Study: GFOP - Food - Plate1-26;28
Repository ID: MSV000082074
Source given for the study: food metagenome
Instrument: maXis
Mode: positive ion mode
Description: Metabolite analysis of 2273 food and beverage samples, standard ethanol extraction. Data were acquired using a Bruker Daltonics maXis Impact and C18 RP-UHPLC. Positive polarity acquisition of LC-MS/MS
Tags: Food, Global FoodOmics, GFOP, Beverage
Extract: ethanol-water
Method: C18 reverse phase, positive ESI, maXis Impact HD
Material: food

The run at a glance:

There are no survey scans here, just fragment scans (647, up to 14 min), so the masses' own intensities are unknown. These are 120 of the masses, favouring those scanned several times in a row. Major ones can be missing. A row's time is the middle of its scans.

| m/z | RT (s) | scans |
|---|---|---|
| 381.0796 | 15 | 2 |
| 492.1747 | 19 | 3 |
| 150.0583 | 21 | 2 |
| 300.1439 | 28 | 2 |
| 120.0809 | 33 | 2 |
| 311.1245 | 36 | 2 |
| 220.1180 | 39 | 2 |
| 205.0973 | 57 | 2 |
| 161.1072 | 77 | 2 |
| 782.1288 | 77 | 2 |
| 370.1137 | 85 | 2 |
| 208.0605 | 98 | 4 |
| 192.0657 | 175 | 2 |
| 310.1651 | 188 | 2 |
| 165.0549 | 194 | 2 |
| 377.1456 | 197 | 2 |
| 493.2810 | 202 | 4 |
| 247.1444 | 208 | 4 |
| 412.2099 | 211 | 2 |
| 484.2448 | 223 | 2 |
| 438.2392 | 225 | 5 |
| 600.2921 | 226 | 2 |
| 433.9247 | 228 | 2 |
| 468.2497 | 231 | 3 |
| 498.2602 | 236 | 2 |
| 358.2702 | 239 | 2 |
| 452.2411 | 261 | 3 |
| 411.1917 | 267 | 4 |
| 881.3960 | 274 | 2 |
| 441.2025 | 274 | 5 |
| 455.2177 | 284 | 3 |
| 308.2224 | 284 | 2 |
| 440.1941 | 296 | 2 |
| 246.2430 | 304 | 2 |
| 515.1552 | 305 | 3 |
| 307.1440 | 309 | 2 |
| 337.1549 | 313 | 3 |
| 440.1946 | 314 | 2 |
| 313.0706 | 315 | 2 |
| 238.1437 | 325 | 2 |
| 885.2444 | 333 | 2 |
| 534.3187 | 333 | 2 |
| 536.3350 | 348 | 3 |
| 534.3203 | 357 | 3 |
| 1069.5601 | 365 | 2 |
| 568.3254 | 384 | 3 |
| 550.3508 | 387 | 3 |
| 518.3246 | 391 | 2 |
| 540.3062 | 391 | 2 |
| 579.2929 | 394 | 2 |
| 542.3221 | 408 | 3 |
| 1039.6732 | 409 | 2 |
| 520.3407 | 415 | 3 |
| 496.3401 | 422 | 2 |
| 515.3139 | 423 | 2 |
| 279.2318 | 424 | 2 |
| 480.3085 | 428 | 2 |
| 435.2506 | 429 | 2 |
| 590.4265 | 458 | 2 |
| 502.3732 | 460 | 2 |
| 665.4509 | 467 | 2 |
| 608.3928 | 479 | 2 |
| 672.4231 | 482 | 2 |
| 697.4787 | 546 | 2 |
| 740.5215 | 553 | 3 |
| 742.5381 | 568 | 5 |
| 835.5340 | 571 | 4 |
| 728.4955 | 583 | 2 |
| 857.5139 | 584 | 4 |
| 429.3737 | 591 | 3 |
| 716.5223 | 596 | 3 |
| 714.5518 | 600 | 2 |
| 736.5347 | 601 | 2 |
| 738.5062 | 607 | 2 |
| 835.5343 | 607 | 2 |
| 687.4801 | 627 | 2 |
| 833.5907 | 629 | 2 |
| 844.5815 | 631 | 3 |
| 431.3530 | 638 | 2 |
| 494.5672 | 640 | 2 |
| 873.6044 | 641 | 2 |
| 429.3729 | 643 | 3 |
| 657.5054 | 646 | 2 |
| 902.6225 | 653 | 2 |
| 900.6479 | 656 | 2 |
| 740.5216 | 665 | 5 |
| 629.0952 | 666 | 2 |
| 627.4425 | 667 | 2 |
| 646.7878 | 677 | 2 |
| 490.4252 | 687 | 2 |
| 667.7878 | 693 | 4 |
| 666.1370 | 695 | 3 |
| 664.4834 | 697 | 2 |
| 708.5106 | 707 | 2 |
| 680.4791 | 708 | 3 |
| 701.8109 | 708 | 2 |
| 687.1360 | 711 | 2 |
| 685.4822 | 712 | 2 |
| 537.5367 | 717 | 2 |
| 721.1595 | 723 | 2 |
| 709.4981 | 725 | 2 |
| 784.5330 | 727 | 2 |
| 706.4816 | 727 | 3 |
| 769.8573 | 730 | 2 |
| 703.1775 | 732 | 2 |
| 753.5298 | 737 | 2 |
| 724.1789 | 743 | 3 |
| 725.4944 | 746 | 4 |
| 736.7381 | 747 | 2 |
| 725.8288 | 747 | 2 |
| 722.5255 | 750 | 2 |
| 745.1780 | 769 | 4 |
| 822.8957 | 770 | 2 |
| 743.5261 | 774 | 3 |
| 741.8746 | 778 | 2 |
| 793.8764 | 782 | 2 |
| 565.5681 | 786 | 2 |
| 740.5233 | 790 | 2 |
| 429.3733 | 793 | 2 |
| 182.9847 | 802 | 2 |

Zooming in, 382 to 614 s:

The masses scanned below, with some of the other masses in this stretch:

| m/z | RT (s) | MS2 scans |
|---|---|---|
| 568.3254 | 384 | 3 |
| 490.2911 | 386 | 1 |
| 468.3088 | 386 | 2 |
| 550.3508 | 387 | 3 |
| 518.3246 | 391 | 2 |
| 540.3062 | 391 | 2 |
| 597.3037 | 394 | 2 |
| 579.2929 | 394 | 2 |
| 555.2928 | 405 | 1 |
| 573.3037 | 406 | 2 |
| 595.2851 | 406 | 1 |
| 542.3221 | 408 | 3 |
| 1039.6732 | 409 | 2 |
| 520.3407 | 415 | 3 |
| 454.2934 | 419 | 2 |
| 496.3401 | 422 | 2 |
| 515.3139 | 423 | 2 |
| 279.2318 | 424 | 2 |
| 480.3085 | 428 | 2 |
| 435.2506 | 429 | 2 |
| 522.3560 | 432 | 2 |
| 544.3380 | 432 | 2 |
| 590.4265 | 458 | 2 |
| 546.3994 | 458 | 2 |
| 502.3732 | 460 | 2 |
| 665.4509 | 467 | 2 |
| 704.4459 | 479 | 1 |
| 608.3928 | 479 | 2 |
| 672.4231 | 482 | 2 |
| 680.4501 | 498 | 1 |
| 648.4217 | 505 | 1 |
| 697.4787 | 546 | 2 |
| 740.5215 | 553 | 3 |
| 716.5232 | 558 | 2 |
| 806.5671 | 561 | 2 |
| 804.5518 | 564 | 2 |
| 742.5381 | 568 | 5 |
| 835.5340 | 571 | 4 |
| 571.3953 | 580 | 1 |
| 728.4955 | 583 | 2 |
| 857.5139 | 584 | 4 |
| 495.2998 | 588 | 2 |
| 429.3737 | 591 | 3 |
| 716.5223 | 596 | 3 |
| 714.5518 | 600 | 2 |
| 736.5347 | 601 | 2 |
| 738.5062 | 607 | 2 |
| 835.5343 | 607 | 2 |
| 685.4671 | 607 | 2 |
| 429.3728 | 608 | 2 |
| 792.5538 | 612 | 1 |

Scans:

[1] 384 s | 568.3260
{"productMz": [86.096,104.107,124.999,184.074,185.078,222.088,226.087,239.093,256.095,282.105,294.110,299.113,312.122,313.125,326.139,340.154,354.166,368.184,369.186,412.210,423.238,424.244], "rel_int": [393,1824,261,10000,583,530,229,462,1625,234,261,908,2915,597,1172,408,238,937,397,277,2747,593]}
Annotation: Tentatively the lipid PC 18:1;O2 (C26H50NO10P, [M+H]+). (p = 0.59).
Fragment ions:
423.238 C23H35O7+
368.184 C15H31NO7P+
312.122 C11H23NO7P+
299.113 C14H19O7+
256.095 C8H19NO6P+
222.088 C8H17NO4P+
184.074 C5H15NO4P+
104.107 C5H14NO+

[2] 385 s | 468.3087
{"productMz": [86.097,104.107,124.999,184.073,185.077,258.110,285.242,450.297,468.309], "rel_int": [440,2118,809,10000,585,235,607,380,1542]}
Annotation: Lipid: LPC 14:0 (C22H46NO7P, [M+H]+).
Fragment ions:
468.309 C22H47NO7P+ (precursor)
285.242 C17H33O3+ (C5H14NO4P lost)
184.073 C5H15NO4P+
124.999 C2H6O4P+
104.107 C5H14NO+
86.097 C5H12N+

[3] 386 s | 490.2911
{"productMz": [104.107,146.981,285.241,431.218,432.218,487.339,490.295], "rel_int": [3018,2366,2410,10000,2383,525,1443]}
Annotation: Comes out with scan 2, and together they fit one molecule, C22H46NO7P, as [M+H]+ there and [M+Na]+ here. Probably LPC 14:0, C22H46NO7P, as [M+Na]+. A better scan would help confirm this. (p = 0.73).
Fragment ions:
490.295 C22H46NNaO7P+ (precursor)
431.218 C19H37NaO7P+ (C3H9N lost)
146.981 C2H5NaO4P+
104.107 C5H14NO+

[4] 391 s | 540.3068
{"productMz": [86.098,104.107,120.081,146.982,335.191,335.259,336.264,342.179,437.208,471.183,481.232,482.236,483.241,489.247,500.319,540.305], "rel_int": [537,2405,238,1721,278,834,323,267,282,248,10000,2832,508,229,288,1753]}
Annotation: C26H48NNaO7P+; most likely C26H48NO7P as [M+Na]+. No structure assigned. (p = 0.95). Class: Glycerophospholipids.
Fragment ions:
540.305 C26H48NNaO7P+ (precursor)
481.232 C23H39NaO7P+ (C3H9N lost)
335.259 C21H35O3+
146.982 C2H5NaO4P+
104.107 C5H14NO+

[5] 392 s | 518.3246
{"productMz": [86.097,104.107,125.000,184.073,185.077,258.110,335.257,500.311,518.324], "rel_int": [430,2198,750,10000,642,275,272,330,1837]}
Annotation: Comes out with scan 4, and the two masses fit one molecule, C26H48NO7P, as [M+Na]+ there and [M+H]+ here. lysophosphatidylcholine; LPC 18:3; C26H48NO7P; [M+H]+. The chain is known only by its carbons and double bonds.
Fragment ions:
518.324 C26H49NO7P+ (precursor)
184.073 C5H15NO4P+
125.000 C2H6O4P+
104.107 C5H14NO+
86.097 C5H12N+

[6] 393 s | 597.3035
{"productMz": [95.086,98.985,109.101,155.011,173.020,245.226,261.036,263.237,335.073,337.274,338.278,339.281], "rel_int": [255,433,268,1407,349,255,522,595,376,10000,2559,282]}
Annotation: Tentatively the lipid LPI 18:2 (C27H49O12P, [M+H]+). (p = 0.67).
Fragment ions:
337.274 C21H37O3+
263.237 C18H31O+
261.036 C6H14O9P+
155.011 C3H8O5P+
98.985 H4O4P+

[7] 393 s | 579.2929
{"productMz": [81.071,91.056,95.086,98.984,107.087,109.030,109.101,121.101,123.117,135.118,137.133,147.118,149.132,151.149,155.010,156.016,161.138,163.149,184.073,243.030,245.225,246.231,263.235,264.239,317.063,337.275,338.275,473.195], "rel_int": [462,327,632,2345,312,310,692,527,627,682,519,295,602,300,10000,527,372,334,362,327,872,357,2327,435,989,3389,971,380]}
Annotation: Appears at about the same time as scan 6, and the two masses fit one molecule, C27H49O12P, as [M+H]+ there and [M+H-H2O]+ here. The ion is then C27H48O11P+.
Fragment ions:
337.275 C21H37O3+
317.063 C9H18O10P+
155.010 C3H8O5P+
149.132 C11H17+
137.133 C10H17+
135.118 C10H15+
123.117 C9H15+
121.101 C9H13+
109.101 C8H13+
98.984 H4O4P+
95.086 C7H11+
81.071 C6H9+

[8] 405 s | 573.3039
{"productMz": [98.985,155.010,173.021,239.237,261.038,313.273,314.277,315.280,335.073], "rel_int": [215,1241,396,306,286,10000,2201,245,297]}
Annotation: Probably LPI 16:0, C25H49O12P, as [M+H]+. (p = 0.90).
Fragment ions:
313.273 C19H37O3+
155.010 C3H8O5P+

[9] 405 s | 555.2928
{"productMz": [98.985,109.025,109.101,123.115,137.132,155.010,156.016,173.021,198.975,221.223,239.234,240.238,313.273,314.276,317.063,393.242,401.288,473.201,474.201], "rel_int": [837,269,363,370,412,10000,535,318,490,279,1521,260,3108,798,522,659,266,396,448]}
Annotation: Comes out with scan 8, and the two masses fit one molecule, C25H49O12P, as [M+H]+ there and [M+H-H2O]+ here. Probably LPI 16:0, C25H49O12P, as [M+H-H2O]+. (p = 0.74).
Fragment ions:
393.242 C19H38O6P+ (C6H10O5 lost)
317.063 C9H18O10P+
313.273 C19H37O3+
155.010 C3H8O5P+
137.132 C10H17+
98.985 H4O4P+

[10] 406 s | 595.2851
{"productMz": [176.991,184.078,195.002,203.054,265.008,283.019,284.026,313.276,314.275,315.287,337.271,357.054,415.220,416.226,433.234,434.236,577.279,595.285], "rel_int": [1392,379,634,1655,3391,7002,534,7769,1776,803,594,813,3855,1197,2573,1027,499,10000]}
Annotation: Elutes with scan 8, and together they fit one molecule, C25H49O12P, as [M+H]+ there and [M+Na]+ here. So this ion is probably C25H49NaO12P+.

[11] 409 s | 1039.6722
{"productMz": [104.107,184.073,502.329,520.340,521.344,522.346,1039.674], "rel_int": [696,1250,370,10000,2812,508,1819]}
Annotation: Best ion formula, uncertain: C52H101N2O14P2+. Much of the strong signal is not assigned to this ion.

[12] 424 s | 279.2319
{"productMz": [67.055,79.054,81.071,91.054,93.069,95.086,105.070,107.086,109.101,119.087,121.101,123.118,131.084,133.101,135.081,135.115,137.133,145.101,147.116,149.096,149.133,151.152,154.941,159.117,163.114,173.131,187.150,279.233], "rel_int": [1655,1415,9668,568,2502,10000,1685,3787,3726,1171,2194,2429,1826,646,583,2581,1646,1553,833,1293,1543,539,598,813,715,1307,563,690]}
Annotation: Probably FA 18:3, C18H30O2, as [M+H]+. (p = 0.82).
Fragment ions:
279.233 C18H31O2+ (precursor)
149.133 C11H17+ (C7H14O2 lost)
149.096 C10H13O+ (C8H18O lost)
147.116 C11H15+ (C7H16O2 lost)
145.101 C11H13+
137.133 C10H17+ (C8H14O2 lost)
135.081 C9H11O+ (C9H20O lost)
133.101 C10H13+ (C8H18O2 lost)
123.118 C9H15+ (C9H16O2 lost)
121.101 C9H13+ (C9H18O2 lost)
109.101 C8H13+ (C10H18O2 lost)
107.086 C8H11+ (C10H20O2 lost)
105.070 C8H9+ (C10H22O2 lost)
95.086 C7H11+ (C11H20O2 lost)
93.069 C7H9+ (C11H22O2 lost)
91.054 C7H7+ (C11H24O2 lost)
81.071 C6H9+ (C12H22O2 lost)
79.054 C6H7+
67.055 C5H7+

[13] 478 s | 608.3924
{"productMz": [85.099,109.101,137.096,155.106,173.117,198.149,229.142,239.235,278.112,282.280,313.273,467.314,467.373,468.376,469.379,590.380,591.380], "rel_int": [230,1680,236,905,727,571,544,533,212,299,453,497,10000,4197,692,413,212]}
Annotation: Composition C30H59NO9P+; not identified further. (p = 1.00). Class: Glycerophospholipids.
Fragment ions:
590.380 C30H57NO8P+ (H2O lost)
467.373 C28H51O5+ (C2H8NO4P lost)
467.314 C23H48O7P+ (C7H11NO2 lost)
198.149 C11H20NO2+
173.117 C9H17O3+
155.106 C9H15O2+
109.101 C8H13+

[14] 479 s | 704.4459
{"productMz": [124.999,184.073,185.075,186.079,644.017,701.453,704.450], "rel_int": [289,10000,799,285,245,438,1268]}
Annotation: C36H67NO10P+; most likely C36H66NO10P as [M+H]+. No structure assigned. (p = 0.83). Class: Glycerophospholipids.
Fragment ions:
704.450 C36H67NO10P+ (precursor)
184.073 C5H15NO4P+

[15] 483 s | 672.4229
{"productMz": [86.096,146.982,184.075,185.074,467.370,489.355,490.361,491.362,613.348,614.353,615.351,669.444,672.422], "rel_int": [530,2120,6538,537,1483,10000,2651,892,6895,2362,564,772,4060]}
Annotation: Lipid PC 25:1;O (C33H64NO9P, [M+Na]+); chains and positions are not fixed. (p = 0.98).
Fragment ions:
672.422 C33H64NNaO9P+ (precursor)
613.348 C30H55NaO9P+ (C3H9N lost)
489.355 C28H50NaO5+ (C5H14NO4P lost)
467.370 C26H52NaO5+
146.982 C2H5NaO4P+
86.096 C5H12N+

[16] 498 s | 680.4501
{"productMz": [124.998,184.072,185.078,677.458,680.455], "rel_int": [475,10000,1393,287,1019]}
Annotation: Composition C34H67NO10P+; not identified further. (p = 0.99). Class: Glycerophospholipids.
Fragment ions:
680.455 C34H67NO10P+ (precursor)
184.072 C5H15NO4P+

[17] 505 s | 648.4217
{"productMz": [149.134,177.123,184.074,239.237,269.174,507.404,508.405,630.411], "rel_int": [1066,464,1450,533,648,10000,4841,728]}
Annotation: Composition C33H63NO9P+; not identified further. (p = 0.98). Class: Glycerophospholipids.
Fragment ions:
630.411 C33H61NO8P+ (H2O lost)
507.404 C31H55O5+ (C2H8NO4P lost)
269.174 C15H25O4+
239.237 C16H31O+
184.074 C5H15NO4P+

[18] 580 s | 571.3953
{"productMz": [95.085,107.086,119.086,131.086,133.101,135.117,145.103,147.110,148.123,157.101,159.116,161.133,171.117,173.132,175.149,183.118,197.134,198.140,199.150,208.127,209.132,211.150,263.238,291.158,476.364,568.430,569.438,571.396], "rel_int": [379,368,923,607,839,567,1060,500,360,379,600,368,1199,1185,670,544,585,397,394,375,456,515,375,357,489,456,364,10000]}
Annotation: Low-mass fragments fit 173.132 C13H17+, 171.117 C13H15+, 161.133 C12H17+, 159.116 C12H15+, 135.117 C10H15+, 133.101 C10H13+, 131.086 C10H11+, 119.086 C9H11+, 107.086 C8H11+. No confident formula. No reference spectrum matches.

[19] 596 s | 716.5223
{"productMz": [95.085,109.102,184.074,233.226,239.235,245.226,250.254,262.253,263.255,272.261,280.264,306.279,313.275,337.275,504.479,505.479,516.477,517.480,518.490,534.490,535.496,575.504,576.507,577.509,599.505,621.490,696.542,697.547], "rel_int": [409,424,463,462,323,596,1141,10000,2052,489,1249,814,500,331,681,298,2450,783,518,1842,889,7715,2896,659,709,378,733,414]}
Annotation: Lipid: PE 34:2 (C39H74NO8P, [M+H]+).
Fragment ions:
575.504 C37H67O4+ (C2H8NO4P lost)
534.490 C34H64NO3+ (C5H11O5P lost)
516.477 C34H62NO2+
504.479 C33H62NO2+
313.275 C19H37O3+
306.279 C20H36NO+
280.264 C18H34NO+
262.253 C18H32N+
250.254 C17H32N+
245.226 C18H29+
233.226 C17H29+
109.102 C8H13+
95.085 C7H11+

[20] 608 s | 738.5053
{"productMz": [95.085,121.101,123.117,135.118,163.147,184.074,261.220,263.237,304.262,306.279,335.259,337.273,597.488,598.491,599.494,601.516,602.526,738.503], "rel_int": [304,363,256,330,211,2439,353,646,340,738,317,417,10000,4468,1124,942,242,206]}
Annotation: Composition C41H73NO8P+; not identified further. (p = 1.00). Class: Glycerophospholipids.
Fragment ions:
738.503 C41H73NO8P+ (precursor)
597.488 C39H65O4+ (C2H8NO4P lost)
337.273 C21H37O3+
306.279 C20H36NO+
263.237 C18H31O+
184.074 C5H15NO4P+

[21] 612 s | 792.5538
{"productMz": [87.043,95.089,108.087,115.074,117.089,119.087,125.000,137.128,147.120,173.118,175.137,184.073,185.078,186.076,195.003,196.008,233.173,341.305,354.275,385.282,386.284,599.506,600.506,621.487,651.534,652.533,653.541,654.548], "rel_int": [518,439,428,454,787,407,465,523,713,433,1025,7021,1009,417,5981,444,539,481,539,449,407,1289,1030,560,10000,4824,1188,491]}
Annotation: Composition C45H79NO8P+; not identified further. (p = 1.00). Class: Glycerophospholipids.
Fragment ions:
654.548 C42H72NO4+ (C3H7O4P lost)
651.534 C43H71O4+ (C2H8NO4P lost)
386.284 C28H36N+
341.305 C21H41O3+
184.073 C5H15NO4P+
125.000 C2H6O4P+
87.043 C4H7O2+

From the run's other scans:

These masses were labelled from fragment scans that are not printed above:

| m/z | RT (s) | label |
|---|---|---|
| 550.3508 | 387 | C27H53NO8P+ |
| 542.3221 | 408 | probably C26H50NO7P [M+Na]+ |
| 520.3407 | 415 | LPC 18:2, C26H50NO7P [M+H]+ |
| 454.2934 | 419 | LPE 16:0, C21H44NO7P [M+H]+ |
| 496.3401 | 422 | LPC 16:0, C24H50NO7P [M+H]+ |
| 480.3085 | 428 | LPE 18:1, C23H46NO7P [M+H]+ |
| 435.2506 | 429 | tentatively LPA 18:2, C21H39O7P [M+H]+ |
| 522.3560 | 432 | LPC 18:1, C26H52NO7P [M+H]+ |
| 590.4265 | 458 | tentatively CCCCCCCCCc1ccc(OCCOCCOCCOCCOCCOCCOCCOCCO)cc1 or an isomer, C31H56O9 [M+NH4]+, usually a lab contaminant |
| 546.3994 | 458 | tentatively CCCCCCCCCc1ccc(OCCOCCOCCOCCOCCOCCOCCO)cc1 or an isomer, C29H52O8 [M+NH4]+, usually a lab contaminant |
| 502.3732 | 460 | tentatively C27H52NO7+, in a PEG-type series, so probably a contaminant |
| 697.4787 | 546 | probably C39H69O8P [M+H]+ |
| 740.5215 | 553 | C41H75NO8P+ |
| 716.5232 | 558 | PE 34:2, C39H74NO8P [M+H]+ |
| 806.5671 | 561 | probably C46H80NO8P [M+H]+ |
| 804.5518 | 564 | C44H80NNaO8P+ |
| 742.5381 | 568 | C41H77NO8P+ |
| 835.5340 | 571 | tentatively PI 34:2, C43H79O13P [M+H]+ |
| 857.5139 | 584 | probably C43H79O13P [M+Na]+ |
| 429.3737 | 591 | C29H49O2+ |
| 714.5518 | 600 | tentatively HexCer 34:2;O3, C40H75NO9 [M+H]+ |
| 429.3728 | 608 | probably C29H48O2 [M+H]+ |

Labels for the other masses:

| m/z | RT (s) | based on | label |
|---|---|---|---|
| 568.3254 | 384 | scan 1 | tentatively PC 18:1;O2, C26H50NO10P [M+H]+ |
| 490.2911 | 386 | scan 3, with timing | probably [M+Na]+ of the molecule that gives 468.3088 (LPC 14:0) |
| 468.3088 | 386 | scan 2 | LPC 14:0, C22H46NO7P [M+H]+ |
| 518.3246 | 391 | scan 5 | LPC 18:3, C26H48NO7P [M+H]+ |
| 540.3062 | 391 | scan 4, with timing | probably [M+Na]+ of the molecule that gives 518.3246 (LPC 18:3) |
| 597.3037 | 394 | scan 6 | tentatively LPI 18:2, C27H49O12P [M+H]+ |
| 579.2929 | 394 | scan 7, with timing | probably [M+H-H2O]+ of the molecule that gives 597.3037 (tentatively LPI 18:2) |
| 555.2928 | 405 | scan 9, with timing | probably [M+H-H2O]+ of the molecule that gives 573.3037 (likely LPI 16:0) |
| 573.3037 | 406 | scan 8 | likely LPI 16:0, C25H49O12P [M+H]+ |
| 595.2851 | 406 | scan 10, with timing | probably [M+Na]+ of the molecule that gives 573.3037 (likely LPI 16:0) |
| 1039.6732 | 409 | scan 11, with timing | probably [2M+H]+ of the molecule that gives 542.3221 (C26H50NO7P) |
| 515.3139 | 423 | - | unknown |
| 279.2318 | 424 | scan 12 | likely FA 18:3, C18H30O2 [M+H]+ |
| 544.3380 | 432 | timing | probably [M+Na]+ of the molecule that gives 522.3560 (LPC 18:1) |
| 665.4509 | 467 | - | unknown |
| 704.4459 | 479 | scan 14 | probably C36H66NO10P [M+H]+ |
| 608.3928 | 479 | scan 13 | C30H59NO9P+ |
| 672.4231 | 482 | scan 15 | PC 25:1;O, C33H64NO9P [M+Na]+ |
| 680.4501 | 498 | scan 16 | C34H67NO10P+ |
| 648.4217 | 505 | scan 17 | C33H63NO9P+ |
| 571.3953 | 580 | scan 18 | unknown |
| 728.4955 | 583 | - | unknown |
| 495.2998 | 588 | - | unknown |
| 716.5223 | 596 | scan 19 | PE 34:2, C39H74NO8P [M+H]+ |
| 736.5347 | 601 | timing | probably [M+Na]+ of the molecule that gives 714.5518 (tentatively HexCer 34:2;O3) |
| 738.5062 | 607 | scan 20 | C41H73NO8P+ |
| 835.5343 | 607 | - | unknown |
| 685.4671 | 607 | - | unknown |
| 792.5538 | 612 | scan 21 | C45H79NO8P+ |

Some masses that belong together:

- At 386 s, 2 masses probably come from one molecule, LPC 14:0 (C22H46NO7P): 468.3088 [M+H]+ and 490.2911 [M+Na]+.
- At 391 s, 2 masses probably come from one molecule, LPC 18:3 (C26H48NO7P): 518.3246 [M+H]+ and 540.3062 [M+Na]+.
- At 394 s, 2 masses probably come from one molecule, tentatively LPI 18:2 (C27H49O12P): 597.3037 [M+H]+ and 579.2929 [M+H-H2O]+.
- At 406 s, 3 masses probably come from one molecule, likely LPI 16:0 (C25H49O12P): 573.3037 [M+H]+, 595.2851 [M+Na]+ and 555.2928 [M+H-H2O]+.
- At 408 s, 2 masses probably come from one molecule, C26H50NO7P: 542.3221 [M+Na]+ and 1039.6732 [2M+H]+.
- At 432 s, 2 masses probably come from one molecule, LPC 18:1 (C26H52NO7P): 522.3560 [M+H]+ and 544.3380 [M+Na]+.
- At 600 s, 2 masses probably come from one molecule, tentatively HexCer 34:2;O3 (C40H75NO9): 714.5518 [M+H]+ and 736.5347 [M+Na]+.